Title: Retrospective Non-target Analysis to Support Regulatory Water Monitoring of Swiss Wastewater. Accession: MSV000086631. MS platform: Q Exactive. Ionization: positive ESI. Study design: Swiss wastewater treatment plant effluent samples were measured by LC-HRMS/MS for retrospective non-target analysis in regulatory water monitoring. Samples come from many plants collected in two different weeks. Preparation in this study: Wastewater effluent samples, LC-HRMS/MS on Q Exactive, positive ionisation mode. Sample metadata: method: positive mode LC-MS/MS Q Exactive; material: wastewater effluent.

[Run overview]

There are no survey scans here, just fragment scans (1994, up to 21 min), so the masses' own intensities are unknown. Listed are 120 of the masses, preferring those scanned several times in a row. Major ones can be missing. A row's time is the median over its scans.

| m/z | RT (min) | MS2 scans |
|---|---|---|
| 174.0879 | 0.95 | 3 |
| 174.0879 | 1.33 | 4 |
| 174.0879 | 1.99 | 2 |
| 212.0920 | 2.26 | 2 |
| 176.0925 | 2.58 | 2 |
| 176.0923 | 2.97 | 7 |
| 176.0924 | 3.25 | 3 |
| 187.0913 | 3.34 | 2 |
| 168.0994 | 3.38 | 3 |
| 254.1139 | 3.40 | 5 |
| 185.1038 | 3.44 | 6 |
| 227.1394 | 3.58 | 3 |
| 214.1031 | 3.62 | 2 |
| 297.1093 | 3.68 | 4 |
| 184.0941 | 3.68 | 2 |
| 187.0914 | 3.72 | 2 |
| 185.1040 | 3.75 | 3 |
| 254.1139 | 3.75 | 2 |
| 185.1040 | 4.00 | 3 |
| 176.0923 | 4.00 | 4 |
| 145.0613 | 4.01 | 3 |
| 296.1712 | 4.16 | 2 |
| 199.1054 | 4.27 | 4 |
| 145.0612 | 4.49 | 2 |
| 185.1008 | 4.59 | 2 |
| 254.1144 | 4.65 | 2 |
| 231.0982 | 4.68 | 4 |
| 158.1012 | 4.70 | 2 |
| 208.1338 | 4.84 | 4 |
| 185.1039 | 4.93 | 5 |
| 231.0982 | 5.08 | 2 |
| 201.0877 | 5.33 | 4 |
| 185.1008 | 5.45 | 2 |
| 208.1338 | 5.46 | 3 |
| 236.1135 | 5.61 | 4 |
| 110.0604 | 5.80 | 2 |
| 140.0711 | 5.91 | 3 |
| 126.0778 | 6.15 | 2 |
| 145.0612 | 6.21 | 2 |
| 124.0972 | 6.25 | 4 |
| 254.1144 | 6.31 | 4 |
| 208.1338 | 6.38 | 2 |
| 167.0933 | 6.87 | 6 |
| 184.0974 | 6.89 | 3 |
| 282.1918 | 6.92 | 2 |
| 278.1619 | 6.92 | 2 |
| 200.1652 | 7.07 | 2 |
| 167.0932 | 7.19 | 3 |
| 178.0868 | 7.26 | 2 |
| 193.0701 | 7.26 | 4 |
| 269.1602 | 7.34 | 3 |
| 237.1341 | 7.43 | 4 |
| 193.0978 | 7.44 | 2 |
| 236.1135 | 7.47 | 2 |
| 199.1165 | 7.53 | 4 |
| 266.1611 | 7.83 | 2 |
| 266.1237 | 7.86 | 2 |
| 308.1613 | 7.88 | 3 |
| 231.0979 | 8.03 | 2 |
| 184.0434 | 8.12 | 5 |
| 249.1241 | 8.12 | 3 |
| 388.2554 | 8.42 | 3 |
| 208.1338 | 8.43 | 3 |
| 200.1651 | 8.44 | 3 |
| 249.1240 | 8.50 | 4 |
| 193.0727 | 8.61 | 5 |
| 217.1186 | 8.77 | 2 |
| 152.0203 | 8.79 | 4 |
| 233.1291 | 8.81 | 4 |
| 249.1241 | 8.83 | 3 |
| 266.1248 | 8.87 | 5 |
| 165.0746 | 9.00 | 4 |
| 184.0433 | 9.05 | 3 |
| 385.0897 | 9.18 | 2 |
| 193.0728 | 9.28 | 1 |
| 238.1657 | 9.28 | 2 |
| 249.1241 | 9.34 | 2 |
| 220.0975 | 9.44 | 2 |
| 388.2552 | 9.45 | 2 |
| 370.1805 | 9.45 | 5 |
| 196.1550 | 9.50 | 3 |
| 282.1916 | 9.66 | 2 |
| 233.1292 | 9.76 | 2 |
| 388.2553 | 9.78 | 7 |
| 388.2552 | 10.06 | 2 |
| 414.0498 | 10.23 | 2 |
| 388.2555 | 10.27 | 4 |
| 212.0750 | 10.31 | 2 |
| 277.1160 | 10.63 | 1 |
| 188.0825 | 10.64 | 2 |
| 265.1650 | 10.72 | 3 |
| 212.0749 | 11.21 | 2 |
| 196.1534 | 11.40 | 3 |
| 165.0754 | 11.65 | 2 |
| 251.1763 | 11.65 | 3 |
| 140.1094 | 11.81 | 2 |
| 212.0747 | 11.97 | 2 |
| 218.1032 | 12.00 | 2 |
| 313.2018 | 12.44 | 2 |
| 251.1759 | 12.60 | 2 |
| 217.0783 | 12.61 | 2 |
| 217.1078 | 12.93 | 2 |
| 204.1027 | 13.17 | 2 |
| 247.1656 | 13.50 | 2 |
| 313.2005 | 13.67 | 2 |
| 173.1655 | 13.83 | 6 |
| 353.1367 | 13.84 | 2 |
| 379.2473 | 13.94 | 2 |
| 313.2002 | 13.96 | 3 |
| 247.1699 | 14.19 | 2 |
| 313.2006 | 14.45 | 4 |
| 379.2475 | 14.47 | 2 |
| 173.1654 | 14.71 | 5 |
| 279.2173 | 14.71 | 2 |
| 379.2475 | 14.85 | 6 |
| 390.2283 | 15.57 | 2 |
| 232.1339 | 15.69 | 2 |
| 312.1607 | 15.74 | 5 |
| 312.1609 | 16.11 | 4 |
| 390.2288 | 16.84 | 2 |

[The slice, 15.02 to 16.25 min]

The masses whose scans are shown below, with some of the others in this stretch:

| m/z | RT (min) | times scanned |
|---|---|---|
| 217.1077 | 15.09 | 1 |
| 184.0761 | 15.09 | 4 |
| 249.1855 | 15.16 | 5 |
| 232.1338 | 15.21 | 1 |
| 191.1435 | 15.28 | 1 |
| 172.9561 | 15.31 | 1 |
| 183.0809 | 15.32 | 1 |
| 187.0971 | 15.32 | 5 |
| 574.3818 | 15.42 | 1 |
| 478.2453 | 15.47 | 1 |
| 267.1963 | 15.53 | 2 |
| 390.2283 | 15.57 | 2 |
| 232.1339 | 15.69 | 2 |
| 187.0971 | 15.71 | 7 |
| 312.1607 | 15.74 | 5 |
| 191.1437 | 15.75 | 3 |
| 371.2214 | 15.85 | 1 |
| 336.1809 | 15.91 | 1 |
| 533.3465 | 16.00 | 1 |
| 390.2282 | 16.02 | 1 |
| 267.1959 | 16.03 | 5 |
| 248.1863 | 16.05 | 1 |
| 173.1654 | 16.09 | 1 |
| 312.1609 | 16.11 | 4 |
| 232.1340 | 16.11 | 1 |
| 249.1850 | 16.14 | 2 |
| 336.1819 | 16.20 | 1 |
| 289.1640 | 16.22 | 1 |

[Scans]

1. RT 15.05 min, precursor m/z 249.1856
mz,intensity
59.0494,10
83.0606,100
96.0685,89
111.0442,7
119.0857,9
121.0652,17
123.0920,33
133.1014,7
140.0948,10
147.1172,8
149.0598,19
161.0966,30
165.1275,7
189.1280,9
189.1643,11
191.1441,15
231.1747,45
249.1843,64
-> Losses from the precursor: H2O to 231.1747, C2H4O2 to 189.1643. Composition C16H25O2+; not identified further.

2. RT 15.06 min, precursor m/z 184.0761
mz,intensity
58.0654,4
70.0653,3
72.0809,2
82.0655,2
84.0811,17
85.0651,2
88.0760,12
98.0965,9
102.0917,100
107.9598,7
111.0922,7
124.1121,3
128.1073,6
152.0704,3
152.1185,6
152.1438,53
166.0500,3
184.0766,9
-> By mass alone: 111.0922 C6H11N2+, 88.0760 C4H10NO+.

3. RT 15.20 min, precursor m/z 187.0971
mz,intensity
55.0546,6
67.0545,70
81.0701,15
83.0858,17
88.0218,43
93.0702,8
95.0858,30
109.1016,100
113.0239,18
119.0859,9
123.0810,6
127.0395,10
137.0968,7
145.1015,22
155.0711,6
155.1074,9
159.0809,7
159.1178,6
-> C9H15O4+; most likely C9H14O4 as [M+H]+. No structure assigned. Estimated probability 0.88.

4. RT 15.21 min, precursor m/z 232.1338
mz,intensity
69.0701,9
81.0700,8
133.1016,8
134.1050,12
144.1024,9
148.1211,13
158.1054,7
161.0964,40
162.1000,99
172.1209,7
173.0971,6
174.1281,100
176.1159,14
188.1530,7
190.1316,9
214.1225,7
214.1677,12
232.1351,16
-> By mass alone: 174.1281 C12H16N+, 133.1016 C10H13+, 81.0700 C6H9+, 69.0701 C5H9+.

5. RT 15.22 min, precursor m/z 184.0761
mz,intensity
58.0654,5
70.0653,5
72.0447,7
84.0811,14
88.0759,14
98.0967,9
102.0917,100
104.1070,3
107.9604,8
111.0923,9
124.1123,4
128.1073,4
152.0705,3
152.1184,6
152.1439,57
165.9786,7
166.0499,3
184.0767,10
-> By mass alone: 111.0923 C6H11N2+, 88.0759 C4H10NO+, 58.0654 C3H8N+.

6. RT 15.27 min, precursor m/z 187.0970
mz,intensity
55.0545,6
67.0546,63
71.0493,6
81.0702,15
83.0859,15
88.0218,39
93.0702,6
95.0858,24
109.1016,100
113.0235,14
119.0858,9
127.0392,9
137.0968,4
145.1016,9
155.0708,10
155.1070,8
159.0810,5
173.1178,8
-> Losses from the precursor: CH4O to 155.0708. C9H15O4+; most likely C9H14O4 as [M+H]+. No structure assigned. Estimated probability 0.88.

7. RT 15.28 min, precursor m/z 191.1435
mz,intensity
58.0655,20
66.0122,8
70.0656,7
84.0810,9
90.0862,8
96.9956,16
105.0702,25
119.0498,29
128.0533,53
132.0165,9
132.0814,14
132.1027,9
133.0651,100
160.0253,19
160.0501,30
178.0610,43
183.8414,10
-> Ion formula probably C13H19O+. The call may need more than this one scan. Some main peaks are unassigned, so the spectrum may be mixed.

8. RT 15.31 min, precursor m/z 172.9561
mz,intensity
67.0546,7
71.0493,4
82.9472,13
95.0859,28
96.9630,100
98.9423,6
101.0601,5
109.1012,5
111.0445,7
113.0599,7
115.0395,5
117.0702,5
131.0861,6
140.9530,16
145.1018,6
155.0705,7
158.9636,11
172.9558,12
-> No confident match or formula.

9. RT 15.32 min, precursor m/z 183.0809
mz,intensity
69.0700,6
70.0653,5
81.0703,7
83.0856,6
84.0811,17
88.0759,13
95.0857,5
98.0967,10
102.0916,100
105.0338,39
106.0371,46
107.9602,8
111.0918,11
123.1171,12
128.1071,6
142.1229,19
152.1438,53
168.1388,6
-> Losses from the precursor: C6H6 to 105.0338. By mass alone: 111.0918 C6H11N2+, 102.0916 C5H12NO+, 88.0759 C4H10NO+.

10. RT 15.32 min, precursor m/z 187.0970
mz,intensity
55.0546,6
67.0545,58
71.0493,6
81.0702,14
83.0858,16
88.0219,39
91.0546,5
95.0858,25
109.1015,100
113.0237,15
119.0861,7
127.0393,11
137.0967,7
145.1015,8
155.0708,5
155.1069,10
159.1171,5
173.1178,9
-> C9H15O4+; most likely C9H14O4 as [M+H]+. No structure assigned. Estimated probability 0.88.

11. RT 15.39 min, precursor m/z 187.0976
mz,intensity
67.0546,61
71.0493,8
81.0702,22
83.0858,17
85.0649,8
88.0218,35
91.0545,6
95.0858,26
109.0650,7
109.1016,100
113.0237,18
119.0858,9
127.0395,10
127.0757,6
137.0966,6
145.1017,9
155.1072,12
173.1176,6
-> C9H15O4+; most likely C9H14O4 as [M+H]+. No structure assigned. Estimated probability 0.88.

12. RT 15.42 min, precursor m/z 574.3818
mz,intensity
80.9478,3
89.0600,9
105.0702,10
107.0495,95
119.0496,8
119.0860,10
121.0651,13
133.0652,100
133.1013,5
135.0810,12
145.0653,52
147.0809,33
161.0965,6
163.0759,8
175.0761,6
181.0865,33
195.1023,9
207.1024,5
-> By mass alone: 135.0810 C9H11O+, 121.0651 C8H9O+, 119.0860 C9H11+, 107.0495 C7H7O+, 105.0702 C8H9+. Formula candidates: C26H56NO12+, score 0.33.

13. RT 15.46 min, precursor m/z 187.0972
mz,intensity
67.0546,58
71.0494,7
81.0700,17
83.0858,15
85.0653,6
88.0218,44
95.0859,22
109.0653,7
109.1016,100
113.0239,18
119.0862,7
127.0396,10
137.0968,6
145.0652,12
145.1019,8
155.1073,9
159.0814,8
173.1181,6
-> C9H15O4+; most likely C9H14O4 as [M+H]+. No structure assigned. Estimated probability 0.87.

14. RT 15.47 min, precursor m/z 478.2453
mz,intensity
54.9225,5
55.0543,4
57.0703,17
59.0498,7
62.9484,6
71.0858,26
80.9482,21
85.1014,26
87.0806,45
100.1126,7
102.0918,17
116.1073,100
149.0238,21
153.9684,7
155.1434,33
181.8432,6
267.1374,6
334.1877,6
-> By mass alone: 155.1434 C10H19O+, 116.1073 C6H14NO+, 87.0806 C5H11O+, 85.1014 C6H13+, 71.0858 C5H11+. Formula candidates: C25H36NO8+, score 0.72.

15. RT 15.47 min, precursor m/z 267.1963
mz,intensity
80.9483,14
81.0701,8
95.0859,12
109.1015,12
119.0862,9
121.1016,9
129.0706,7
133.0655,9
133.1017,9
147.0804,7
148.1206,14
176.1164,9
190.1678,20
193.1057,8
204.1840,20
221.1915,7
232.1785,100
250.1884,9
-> C16H27O3+; most likely C16H26O3 as [M+H]+. No structure assigned. Some main peaks are unassigned, so the spectrum may be mixed.

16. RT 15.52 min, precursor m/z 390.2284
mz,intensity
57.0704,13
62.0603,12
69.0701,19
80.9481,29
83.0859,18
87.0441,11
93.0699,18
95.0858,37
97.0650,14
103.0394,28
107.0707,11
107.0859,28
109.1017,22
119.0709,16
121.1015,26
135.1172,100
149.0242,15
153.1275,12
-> Ion formula probably C22H32NO5+. Estimated probability 0.75.

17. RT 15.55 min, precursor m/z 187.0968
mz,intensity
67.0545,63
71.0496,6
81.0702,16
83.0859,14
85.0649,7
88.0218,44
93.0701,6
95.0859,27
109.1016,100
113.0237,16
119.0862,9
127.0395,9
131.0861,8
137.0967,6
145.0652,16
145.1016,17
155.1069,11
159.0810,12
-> C9H15O4+; most likely C9H14O4 as [M+H]+. No structure assigned. Estimated probability 0.87.

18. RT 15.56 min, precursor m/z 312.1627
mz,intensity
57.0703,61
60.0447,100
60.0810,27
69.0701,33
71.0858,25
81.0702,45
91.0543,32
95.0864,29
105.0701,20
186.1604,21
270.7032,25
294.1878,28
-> By mass alone: 91.0543 C7H7+, 81.0702 C6H9+, 69.0701 C5H9+, 60.0447 C2H6NO+, 57.0703 C4H9+. Possible markers: 91.0543 (benzyl or tropylium).

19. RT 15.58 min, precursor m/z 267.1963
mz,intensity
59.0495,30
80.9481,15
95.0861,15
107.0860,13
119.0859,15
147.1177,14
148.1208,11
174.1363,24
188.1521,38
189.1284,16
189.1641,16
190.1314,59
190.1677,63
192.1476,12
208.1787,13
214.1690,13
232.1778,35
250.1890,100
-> C16H27O3+; most likely C16H26O3 as [M+H]+. No structure assigned. Some main peaks are unassigned, so the spectrum may be mixed.

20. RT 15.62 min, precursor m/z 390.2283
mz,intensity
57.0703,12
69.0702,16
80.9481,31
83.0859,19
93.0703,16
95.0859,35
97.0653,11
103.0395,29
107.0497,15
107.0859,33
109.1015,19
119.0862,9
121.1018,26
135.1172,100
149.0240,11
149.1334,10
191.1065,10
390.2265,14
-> Ion formula probably C22H32NO5+. Estimated probability 0.75.

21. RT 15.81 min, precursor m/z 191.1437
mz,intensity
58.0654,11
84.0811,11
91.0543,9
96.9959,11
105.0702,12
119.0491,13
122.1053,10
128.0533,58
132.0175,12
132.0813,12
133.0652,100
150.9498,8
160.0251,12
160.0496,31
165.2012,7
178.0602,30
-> By mass alone: 132.0813 C9H10N+, 119.0491 C8H7O+, 105.0702 C8H9+, 91.0543 C7H7+.

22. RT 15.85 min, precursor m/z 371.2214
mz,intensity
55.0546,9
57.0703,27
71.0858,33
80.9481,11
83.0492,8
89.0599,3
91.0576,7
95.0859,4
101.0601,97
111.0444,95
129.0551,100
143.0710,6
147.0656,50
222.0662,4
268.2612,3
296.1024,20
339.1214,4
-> By mass alone: 147.0656 C6H11O4+, 129.0551 C6H9O3+, 111.0444 C6H7O2+, 101.0601 C5H9O2+, 71.0858 C5H11+. Formula candidates: C16H36O7P+, score 0.08.

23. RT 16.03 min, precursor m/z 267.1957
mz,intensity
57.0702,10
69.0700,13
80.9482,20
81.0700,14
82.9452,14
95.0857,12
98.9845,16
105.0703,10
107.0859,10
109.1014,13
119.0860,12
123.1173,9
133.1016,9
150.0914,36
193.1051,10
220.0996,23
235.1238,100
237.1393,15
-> Ion formula probably C16H27O3+. This scan alone may not settle the call.

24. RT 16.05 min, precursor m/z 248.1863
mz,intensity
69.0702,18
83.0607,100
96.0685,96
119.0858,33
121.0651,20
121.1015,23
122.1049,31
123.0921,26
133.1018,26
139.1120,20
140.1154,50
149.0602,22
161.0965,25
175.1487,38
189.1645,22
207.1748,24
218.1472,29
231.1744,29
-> By mass alone: 123.0921 C7H11N2+, 83.0607 C4H7N2+, 69.0702 C5H9+.

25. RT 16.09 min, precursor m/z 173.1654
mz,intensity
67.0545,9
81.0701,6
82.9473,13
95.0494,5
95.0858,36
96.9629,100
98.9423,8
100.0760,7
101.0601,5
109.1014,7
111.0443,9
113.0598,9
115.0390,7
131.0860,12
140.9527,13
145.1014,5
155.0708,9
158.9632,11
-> C9H21N2O+; most likely C9H20N2O as [M+H]+. No structure assigned.

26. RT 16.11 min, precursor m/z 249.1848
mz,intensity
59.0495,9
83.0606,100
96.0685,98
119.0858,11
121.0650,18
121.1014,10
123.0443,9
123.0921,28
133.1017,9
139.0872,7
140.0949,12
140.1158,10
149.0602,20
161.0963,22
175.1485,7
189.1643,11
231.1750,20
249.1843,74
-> Losses from the precursor: H2O to 231.1750, C2H4O2 to 189.1643. Ion formula probably C16H25O2+. This scan alone may not settle the call.

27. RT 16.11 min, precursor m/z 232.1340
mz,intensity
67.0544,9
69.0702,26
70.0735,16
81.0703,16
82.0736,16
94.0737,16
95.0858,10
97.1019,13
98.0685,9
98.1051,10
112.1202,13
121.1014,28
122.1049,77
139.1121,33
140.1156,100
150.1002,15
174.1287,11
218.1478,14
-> By mass alone: 139.1121 C9H15O+, 121.1014 C9H13+, 97.1019 C7H13+, 81.0703 C6H9+, 69.0702 C5H9+.

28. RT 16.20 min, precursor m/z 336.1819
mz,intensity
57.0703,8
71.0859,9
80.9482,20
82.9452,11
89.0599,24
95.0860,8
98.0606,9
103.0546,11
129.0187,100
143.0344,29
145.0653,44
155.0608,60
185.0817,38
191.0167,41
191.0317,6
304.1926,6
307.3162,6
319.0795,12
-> By mass alone: 143.0344 C6H7O4+, 129.0187 C5H5O4+, 103.0546 C8H7+, 89.0599 C4H9O2+, 71.0859 C5H11+. Possible markers: 89.0599 (polyethylene glycol unit).

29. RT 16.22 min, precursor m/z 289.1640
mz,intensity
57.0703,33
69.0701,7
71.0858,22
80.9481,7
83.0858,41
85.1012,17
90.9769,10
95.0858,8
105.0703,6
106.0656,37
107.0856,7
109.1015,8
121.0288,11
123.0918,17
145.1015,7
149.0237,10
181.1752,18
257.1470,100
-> By mass alone: 123.0918 C7H11N2+, 106.0656 C7H8N+, 83.0858 C6H11+, 71.0858 C5H11+, 57.0703 C4H9+.

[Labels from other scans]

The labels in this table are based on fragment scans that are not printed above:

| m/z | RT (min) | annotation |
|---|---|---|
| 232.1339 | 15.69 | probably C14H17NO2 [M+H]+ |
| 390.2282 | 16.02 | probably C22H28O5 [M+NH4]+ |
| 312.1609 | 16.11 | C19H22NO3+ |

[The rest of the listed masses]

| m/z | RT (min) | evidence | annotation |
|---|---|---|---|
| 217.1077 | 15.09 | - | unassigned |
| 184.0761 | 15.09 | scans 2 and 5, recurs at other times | unassigned (perhaps background, or a peak's tail) |
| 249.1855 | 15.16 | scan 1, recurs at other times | probably C16H25O2+ (perhaps background, or a peak's tail) |
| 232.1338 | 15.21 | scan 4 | unassigned |
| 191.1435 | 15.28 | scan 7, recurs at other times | tentatively C13H19O+ (the spectrum may be mixed) (perhaps background, or a peak's tail) |
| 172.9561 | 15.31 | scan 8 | unassigned |
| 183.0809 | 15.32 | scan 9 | unassigned |
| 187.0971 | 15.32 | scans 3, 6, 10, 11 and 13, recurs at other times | probably C9H14O4 [M+H]+ (perhaps background, or a peak's tail) |
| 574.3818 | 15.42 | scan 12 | unassigned |
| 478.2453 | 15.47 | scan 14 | unassigned |
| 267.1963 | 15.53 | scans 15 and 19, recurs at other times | probably C16H26O3 [M+H]+ (the spectrum may be mixed) (perhaps background, or a peak's tail) |
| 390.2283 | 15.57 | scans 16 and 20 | tentatively C22H32NO5+ |
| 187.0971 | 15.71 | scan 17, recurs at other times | probably C9H14O4 [M+H]+ (perhaps background, or a peak's tail) |
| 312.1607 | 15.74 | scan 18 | unassigned |
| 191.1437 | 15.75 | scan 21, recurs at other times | unassigned (perhaps background, or a peak's tail) |
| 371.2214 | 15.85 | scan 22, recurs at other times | unassigned (perhaps background, or a peak's tail) |
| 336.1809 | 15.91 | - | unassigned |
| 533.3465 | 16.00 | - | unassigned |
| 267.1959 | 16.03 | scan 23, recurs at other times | tentatively C16H27O3+ (perhaps background, or a peak's tail) |
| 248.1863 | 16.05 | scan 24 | unassigned |
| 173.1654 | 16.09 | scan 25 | probably C9H20N2O [M+H]+ |
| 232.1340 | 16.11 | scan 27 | unassigned |
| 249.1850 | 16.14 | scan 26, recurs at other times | tentatively C16H25O2+ (perhaps background, or a peak's tail) |
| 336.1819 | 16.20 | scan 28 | unassigned |
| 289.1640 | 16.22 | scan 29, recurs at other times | unassigned (perhaps background, or a peak's tail) |